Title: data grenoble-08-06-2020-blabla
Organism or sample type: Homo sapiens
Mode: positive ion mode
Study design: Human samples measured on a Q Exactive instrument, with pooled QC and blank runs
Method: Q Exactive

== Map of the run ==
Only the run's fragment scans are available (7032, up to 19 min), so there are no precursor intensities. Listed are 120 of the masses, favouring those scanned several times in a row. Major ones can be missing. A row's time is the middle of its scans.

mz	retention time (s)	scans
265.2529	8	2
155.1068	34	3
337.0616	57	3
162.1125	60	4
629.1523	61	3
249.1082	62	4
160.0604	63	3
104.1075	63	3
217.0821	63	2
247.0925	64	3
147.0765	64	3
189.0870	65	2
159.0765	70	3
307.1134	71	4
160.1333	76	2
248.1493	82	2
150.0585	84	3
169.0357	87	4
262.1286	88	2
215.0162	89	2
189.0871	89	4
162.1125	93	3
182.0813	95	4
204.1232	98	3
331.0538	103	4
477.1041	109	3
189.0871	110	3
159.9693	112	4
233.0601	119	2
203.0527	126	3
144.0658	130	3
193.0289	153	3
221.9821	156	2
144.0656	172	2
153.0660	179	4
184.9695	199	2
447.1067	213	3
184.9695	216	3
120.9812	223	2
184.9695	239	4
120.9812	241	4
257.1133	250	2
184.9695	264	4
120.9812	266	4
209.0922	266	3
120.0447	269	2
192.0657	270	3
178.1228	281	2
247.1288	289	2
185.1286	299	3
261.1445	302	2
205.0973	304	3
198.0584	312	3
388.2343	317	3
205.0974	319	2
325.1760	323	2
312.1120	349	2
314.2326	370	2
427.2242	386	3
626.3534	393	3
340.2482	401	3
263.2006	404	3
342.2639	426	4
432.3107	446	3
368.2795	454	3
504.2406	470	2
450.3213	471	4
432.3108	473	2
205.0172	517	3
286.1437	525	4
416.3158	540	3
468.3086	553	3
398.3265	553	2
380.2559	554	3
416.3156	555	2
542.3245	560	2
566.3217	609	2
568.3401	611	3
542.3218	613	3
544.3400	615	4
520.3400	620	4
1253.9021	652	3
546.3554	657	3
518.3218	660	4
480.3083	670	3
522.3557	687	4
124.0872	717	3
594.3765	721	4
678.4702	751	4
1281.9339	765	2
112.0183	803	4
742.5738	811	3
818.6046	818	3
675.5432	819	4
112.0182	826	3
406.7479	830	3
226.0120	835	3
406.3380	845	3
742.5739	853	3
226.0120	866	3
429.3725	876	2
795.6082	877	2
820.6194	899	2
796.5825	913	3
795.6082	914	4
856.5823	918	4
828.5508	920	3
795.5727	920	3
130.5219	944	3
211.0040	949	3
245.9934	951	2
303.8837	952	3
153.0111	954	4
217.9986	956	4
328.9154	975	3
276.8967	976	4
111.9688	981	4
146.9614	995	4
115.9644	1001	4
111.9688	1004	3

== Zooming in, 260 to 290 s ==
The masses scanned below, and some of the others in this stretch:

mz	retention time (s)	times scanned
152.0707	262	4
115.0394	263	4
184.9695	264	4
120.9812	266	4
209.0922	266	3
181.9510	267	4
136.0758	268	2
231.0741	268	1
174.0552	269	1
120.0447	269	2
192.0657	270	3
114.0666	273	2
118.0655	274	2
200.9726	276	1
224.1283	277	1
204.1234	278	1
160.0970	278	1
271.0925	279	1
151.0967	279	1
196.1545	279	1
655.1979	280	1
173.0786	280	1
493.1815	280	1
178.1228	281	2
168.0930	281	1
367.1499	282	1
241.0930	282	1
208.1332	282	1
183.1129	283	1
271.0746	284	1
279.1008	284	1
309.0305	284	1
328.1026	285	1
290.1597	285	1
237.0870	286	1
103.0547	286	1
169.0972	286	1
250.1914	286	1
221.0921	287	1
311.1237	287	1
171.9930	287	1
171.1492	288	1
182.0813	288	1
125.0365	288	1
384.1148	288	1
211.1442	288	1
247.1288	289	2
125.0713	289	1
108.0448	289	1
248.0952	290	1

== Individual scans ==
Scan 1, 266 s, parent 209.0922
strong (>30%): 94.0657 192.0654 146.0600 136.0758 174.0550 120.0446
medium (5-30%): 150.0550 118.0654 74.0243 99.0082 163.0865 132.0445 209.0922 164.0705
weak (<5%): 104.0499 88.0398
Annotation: Kynurenine, C10H12N2O3, [M+H]+, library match (level 2). SMILES Nc1ccccc1C(=O)CC(N)C(=O)O.
Peaks:
74.0243 C2H4NO2+
88.0398 C3H6NO2+
94.0657 C6H8N+
99.0082 C4H3O3+
104.0499 C7H6N+
118.0654 C8H8N+ (C2H5NO3 lost)
120.0446 C7H6NO+ (C3H7NO2 lost)
132.0445 C8H6NO+ (C2H7NO2 lost)
136.0758 C8H10NO+ (C2H3NO2 lost)
146.0600 C9H8NO+ (CH5NO2 lost)
150.0550 C8H8NO2+ (C2H5NO lost)
163.0865 C9H11N2O+ (CH2O2 lost)
164.0705 C9H10NO2+ (CH3NO lost)
174.0550 C10H8NO2+ (H2O + NH3 lost)
192.0654 C10H10NO3+ (NH3 lost)
209.0922 precursor

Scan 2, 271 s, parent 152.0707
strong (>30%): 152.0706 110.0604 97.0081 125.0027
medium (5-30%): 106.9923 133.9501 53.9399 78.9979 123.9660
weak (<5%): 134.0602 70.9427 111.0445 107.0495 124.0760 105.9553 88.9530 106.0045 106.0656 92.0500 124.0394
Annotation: Likely Acetaminophen, CC(=O)Nc1ccc(O)cc1 (C8H9NO2, [M+H]+).

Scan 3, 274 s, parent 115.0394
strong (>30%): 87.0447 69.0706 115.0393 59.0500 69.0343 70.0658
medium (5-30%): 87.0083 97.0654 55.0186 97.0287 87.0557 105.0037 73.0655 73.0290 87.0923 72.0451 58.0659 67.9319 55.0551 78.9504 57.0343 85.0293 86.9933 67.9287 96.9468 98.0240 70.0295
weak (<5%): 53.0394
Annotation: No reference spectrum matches. Formula: undetermined. Precursor loses CO to 87.0447, C2H4 to 87.0083, CH2O2 to 69.0343, C2H4O2 to 55.0186. Fragments with one fitting formula: 97.0287 C5H5O2+, 87.0447 C4H7O2+, 87.0083 C3H3O3+, 85.0293 C4H5O2+, 73.0290 C3H5O2+, 70.0295 C3H4NO+, 69.0343 C4H5O+.

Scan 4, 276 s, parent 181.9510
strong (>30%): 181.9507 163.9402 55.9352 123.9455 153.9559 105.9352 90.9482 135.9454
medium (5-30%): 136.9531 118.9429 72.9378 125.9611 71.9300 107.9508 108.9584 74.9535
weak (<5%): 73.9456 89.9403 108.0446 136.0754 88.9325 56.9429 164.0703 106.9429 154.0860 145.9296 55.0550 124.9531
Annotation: Likely inorganic or metal-containing ion.

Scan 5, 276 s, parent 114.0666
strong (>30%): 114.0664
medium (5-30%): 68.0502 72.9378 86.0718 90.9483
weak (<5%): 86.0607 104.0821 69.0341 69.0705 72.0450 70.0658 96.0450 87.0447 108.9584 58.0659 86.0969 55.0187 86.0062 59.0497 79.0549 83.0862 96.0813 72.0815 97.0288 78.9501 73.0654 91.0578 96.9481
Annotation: Tentative composition C4H8N3O+.

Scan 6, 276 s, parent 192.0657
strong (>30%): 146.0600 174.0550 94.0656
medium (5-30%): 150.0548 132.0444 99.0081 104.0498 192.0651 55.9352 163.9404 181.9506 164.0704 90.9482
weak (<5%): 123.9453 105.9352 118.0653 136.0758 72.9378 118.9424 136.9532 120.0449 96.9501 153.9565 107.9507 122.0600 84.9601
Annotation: Appears at about the same time as scan 1, and together they fit one molecule, C10H12N2O3, as [M+H]+ there and [M+H-NH3]+ here. So this ion is probably C10H10NO3+.
Peaks:
94.0656 C6H8N+ (C4H2O3 lost)
99.0081 C4H3O3+ (C6H7N lost)
104.0498 C7H6N+ (C3H4O3 lost)
132.0444 C8H6NO+ (C2H4O2 lost)
146.0600 C9H8NO+ (CH2O2 lost)
150.0548 C8H8NO2+ (C2H2O lost)
164.0704 C9H10NO2+ (CO lost)
174.0550 C10H8NO2+ (H2O lost)
192.0651 precursor

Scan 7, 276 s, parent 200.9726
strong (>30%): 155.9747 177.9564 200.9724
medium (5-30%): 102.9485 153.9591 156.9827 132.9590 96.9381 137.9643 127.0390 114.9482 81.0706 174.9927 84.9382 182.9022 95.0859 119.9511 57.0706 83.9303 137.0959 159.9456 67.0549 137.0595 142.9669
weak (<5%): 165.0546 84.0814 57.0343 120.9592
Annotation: Likely inorganic or metal-containing ion.

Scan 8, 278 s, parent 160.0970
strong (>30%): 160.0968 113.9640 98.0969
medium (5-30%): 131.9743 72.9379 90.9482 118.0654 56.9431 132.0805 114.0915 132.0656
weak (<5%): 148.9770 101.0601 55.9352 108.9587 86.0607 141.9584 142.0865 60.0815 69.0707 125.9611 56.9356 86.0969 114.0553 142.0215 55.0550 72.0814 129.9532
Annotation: Tentative composition C7H14NO3+.

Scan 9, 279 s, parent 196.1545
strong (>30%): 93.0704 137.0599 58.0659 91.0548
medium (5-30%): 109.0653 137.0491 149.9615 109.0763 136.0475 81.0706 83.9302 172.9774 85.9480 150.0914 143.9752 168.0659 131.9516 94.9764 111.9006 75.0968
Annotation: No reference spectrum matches. Formula: undetermined. Fragments with one fitting formula: 109.0763 C6H9N2+.

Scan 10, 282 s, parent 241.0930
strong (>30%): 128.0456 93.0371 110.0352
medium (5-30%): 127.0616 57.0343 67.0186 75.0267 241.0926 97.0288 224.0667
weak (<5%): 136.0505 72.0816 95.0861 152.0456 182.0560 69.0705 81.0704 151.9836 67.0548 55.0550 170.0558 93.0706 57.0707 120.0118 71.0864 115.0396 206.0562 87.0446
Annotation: The ion is C9H13N4O4+.
Ranked candidates:
Acadesine, NC(=O)c1ncn(C2OC(CO)C(O)C2O)c1N as [M+H-H2O]+ 26%
NC(=O)c1ncn(C2=CC(O)C(CO)O2)c1N as [M+H]+ (in silico) 5%
NC(=O)c1ncn(C2OC(CO)=CC2O)c1N as [M+H]+ (in silico) 4%
NC(=O)c1ncn(C2OC(CO)C3OC32)c1N as [M+H]+ (in silico) 4%
C=C1OC(n2cnc(C(N)=O)c2N)C(O)C1O as [M+H]+ (in silico) 3%
not listed 58%
Peaks:
57.0343 C3H5O+
67.0186 C4H3O+
72.0816 C4H10N+
95.0861 C7H11+
97.0288 C5H5O2+
110.0352 C4H4N3O+
127.0616 C4H7N4O+
128.0456 C4H6N3O2+
136.0505 C6H6N3O+
224.0667 C9H10N3O4+ (NH3 lost)
241.0926 precursor

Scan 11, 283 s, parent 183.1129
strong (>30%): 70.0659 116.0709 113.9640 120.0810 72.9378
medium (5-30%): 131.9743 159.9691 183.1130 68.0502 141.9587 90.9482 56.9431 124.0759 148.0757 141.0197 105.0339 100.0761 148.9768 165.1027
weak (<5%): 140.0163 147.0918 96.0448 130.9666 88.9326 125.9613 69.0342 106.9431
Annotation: Likely 2-amino-5-pyrrol-1-ylpentanoic acid, NC(CCCn1cccc1)C(=O)O (C9H14N2O2, [M+H]+).
Ranked candidates for C9H14N2O2 [M+H]+:
2-amino-5-pyrrol-1-ylpentanoic acid, NC(CCCn1cccc1)C(=O)O 74%
not listed 26%
Peaks:
68.0502 C4H6N+
70.0659 C4H8N+
100.0761 C5H10NO+ (C4H5NO lost)
105.0339 C7H5O+
116.0709 C5H10NO2+ (C4H5N lost)
120.0810 C8H10N+ (CH5NO2 lost)
124.0759 C7H10NO+ (C2H5NO lost)
148.0757 C9H10NO+ (H2O + NH3 lost)
165.1027 C9H13N2O+ (H2O lost)
183.1130 precursor

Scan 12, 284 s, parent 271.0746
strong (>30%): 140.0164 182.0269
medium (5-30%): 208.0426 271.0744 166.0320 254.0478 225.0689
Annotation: Likely 3-(Cystein-S-yl)paracetamol, CC(=O)Nc1ccc(O)c(SCC(N)C(=O)O)c1 (C11H14N2O4S, [M+H]+).
Ranked candidates for C11H14N2O4S [M+H]+:
3-(Cystein-S-yl)paracetamol, CC(=O)Nc1ccc(O)c(SCC(N)C(=O)O)c1 75%
CC(=O)Nc1ccc(O)cc1SCC(N)C(=O)O 4%
not listed 21%
Peaks:
140.0164 C6H6NOS+
166.0320 C8H8NOS+
182.0269 C8H8NO2S+ (C3H7NO2 lost)
208.0426 C10H10NO2S+ (CH5NO2 lost)
271.0744 precursor

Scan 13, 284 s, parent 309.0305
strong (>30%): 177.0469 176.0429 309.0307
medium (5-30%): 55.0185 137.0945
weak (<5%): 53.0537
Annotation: Elutes with scan 12, and the two masses fit one molecule, C11H14N2O4S, as [M+H]+ there and [M+K]+ here. [M+K]+ of C11H14N2O4S; best candidate, uncertain: 3-(Cystein-S-yl)paracetamol, CC(=O)Nc1ccc(O)c(SCC(N)C(=O)O)c1. Another ion of the same compound would help confirm this.
Peaks:
55.0185 C3H3O+
309.0307 precursor

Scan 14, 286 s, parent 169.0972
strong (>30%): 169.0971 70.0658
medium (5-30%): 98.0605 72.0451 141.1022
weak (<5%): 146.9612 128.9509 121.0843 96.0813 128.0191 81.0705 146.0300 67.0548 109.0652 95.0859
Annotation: The ion is C8H13N2O2+.
Peaks:
70.0658 C4H8N+ (C4H5NO2 lost)
72.0451 C3H6NO+ (C5H7NO lost)
96.0813 C6H10N+ (C2H3NO2 lost)
98.0605 C5H8NO+ (C3H5NO lost)
141.1022 C7H13N2O+ (CO lost)
169.0971 precursor

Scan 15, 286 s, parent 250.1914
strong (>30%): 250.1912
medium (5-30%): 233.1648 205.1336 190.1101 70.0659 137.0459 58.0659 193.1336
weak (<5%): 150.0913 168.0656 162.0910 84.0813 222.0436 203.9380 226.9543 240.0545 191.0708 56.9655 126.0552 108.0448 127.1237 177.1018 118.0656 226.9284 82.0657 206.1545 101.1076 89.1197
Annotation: Likely 3-[4-(2-methoxyphenyl)piperazin-1-yl]propan-1-amine, COc1ccccc1N1CCN(CCCN)CC1 (C14H23N3O, [M+H]+). Likely class: Diazinanes.
Ranked candidates for C14H23N3O [M+H]+:
3-[4-(2-methoxyphenyl)piperazin-1-yl]propan-1-amine, COc1ccccc1N1CCN(CCCN)CC1 73%
not listed 27%
Peaks:
58.0659 C3H8N+
70.0659 C4H8N+
84.0813 C5H10N+
108.0448 C6H6NO+
150.0913 C9H12NO+
162.0910 C10H12NO+ (C4H12N2 lost)
190.1101 C11H14N2O+•
193.1336 C11H17N2O+ (C3H7N lost)
205.1336 C12H17N2O+ (C2H7N lost)
233.1648 C14H21N2O+ (NH3 lost)
250.1912 precursor

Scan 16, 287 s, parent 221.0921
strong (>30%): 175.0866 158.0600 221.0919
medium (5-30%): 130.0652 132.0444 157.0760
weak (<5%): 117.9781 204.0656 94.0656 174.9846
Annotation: C11H13N2O3+; most likely C11H12N2O3 as [M+H]+. No structure assigned. Likely class: Indoles and derivatives.
Ranked candidates for C11H12N2O3 [M+H]+:
Oxindolylalanine, NC(CC1C(=O)Nc2ccccc21)C(=O)O 38%
O=C(O)C1CC2c3ccccc3NOC2N1 4%
2-(3-amino-2-oxo-3,4-dihydro-1H-quinolin-4-yl)acetic acid, NC1C(=O)Nc2ccccc2C1CC(=O)O 4%
O=C(O)C1CC2(O)c3ccccc3NC2N1 3%
not listed 51%
Peaks:
130.0652 C9H8N+ (C2H5NO3 lost)
132.0444 C8H6NO+ (C3H7NO2 lost)
157.0760 C10H9N2+ (CH2O2 + H2O lost)
158.0600 C10H8NO+ (CH5NO2 lost)
175.0866 C10H11N2O+ (CH2O2 lost)
221.0919 precursor

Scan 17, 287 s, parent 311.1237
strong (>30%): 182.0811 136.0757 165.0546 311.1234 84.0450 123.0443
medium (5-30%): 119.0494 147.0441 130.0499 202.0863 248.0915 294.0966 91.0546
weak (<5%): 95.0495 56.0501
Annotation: Glutamyltyrosine, C14H18N2O6, [M+H]+, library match (level 2). SMILES NC(CCC(=O)NC(Cc1ccc(O)cc1)C(=O)O)C(=O)O.
Peaks:
84.0450 C4H6NO+
91.0546 C7H7+ benzyl/tropylium
95.0495 C6H7O+
119.0494 C8H7O+
123.0443 C7H7O2+
130.0499 C5H8NO3+
136.0757 C8H10NO+ tyrosine immonium
147.0441 C9H7O2+
165.0546 C9H9O3+
182.0811 C9H12NO3+
202.0863 C12H12NO2+
311.1234 precursor

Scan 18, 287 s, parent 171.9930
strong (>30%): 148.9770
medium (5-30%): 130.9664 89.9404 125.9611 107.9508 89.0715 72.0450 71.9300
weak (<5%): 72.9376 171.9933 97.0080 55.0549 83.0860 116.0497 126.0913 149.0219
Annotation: Likely inorganic or metal-containing ion.

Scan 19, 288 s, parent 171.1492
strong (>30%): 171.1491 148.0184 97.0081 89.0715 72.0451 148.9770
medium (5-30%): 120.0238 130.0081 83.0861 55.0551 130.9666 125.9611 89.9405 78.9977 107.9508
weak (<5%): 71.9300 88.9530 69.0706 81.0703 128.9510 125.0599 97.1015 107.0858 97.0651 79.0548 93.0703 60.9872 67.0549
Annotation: C9H19N2O+; most likely C9H18N2O as [M+H]+. No structure assigned. Much of the strong signal is not assigned to this ion.

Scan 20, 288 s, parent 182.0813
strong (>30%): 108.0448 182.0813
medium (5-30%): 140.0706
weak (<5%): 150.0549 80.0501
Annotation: [M+H]+ of C9H11NO3; best candidate, uncertain: N-(4-hydroxy-3-methoxyphenyl)acetamide, COc1cc(NC(C)=O)ccc1O.
Ranked candidates for C9H11NO3 [M+H]+:
N-(4-hydroxy-3-methoxyphenyl)acetamide, COc1cc(NC(C)=O)ccc1O 53%
N-(3-hydroxy-4-methoxyphenyl)acetamide, COc1ccc(NC(C)=O)cc1O 9%
not listed 38%
Peaks:
108.0448 C6H6NO+ (C3H6O2 lost)
140.0706 C7H10NO2+ (C2H2O lost)
182.0813 precursor

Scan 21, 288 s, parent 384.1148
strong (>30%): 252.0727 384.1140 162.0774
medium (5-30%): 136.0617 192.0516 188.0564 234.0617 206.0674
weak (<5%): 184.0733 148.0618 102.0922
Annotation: Level 2: S-N6-succinyladenosine | C14H17N5O8 | [M+H]+ | c1(NC(CC(=O)O)C(=O)O)ncnc2c1ncn2C1OC(CO)C(O)C1O.
Peaks:
234.0617 C8H12NO7+
384.1140 precursor

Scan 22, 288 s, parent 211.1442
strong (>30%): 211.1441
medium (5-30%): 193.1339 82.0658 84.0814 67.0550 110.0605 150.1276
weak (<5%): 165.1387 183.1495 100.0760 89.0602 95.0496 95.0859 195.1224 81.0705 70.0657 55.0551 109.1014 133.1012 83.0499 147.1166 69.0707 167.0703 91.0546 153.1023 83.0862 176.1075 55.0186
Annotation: The ion is C11H19N2O2+.
Peaks:
67.0550 C5H7+
70.0657 C4H8N+
81.0705 C6H9+
82.0658 C5H8N+
84.0814 C5H10N+
95.0496 C6H7O+
95.0859 C7H11+
100.0760 C5H10NO+
110.0605 C6H8NO+
150.1276 C10H16N+ (CH3NO2 lost)
165.1387 C10H17N2+ (CH2O2 lost)
183.1495 C10H19N2O+ (CO lost)
193.1339 C11H17N2O+ (H2O lost)
211.1441 precursor

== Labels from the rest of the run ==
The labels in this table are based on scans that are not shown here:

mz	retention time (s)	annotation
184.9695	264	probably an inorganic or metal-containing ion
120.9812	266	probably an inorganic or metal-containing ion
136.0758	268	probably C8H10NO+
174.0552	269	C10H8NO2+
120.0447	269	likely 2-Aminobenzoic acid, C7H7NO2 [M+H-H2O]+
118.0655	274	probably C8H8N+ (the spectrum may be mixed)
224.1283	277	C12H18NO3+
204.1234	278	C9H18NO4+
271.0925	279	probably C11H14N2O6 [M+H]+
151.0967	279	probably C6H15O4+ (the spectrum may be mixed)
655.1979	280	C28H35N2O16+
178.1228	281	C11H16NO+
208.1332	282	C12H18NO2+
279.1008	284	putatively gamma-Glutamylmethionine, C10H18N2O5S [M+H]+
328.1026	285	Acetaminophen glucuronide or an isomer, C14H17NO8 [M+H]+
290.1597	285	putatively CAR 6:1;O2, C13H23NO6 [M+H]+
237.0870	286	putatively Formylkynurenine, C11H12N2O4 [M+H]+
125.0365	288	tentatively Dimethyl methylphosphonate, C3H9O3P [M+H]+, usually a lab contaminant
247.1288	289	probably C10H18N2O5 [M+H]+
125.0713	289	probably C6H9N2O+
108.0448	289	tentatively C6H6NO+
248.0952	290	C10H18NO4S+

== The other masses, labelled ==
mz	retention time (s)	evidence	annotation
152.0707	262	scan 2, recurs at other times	likely Acetaminophen, C8H9NO2 [M+H]+ (perhaps background, or a peak's tail)
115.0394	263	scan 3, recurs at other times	unlabelled (perhaps background, or a peak's tail)
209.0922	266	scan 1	putatively Kynurenine, C10H12N2O3 [M+H]+
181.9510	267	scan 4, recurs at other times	probably an inorganic or metal-containing ion (perhaps background, or a peak's tail)
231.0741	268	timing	probably [M+Na]+ of the molecule that gives 209.0922 (putatively Kynurenine)
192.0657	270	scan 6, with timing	probably [M+H-NH3]+ of the molecule that gives 209.0922 (putatively Kynurenine)
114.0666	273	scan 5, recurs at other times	tentatively C4H8N3O+ (perhaps background, or a peak's tail)
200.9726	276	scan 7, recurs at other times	probably an inorganic or metal-containing ion (perhaps background, or a peak's tail)
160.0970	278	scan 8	tentatively C7H14NO3+
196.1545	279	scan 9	unlabelled
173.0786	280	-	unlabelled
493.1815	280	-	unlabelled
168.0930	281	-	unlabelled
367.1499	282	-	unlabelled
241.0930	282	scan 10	C9H13N4O4+
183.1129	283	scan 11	likely 2-amino-5-pyrrol-1-ylpentanoic acid, C9H14N2O2 [M+H]+
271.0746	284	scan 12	likely 3-(Cystein-S-yl)paracetamol, C11H14N2O4S [M+H]+
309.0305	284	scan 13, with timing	probably [M+K]+ of the molecule that gives 271.0746 (likely 3-(Cystein-S-yl)paracetamol)
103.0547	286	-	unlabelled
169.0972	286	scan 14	C8H13N2O2+
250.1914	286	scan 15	likely 3-[4-(2-methoxyphenyl)piperazin-1-yl]propan-1-amine, C14H23N3O [M+H]+
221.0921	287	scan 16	probably C11H12N2O3 [M+H]+
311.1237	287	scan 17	putatively Glutamyltyrosine, C14H18N2O6 [M+H]+
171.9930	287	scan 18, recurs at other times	probably an inorganic or metal-containing ion (perhaps background, or a peak's tail)
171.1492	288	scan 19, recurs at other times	probably C9H18N2O [M+H]+ (the spectrum may be mixed) (perhaps background, or a peak's tail)
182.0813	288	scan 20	tentatively N-(4-hydroxy-3-methoxyphenyl)acetamide, C9H11NO3 [M+H]+
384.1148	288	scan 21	putatively S-N6-succinyladenosine, C14H17N5O8 [M+H]+
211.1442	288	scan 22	C11H19N2O2+

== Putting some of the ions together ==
- At 266 s, 3 masses probably come from one molecule, putatively Kynurenine (C10H12N2O3): 209.0922 [M+H]+, 231.0741 [M+Na]+ and 192.0657 [M+H-NH3]+.
- At 284 s, 2 masses probably come from one molecule, likely 3-(Cystein-S-yl)paracetamol (C11H14N2O4S): 271.0746 [M+H]+ and 309.0305 [M+K]+.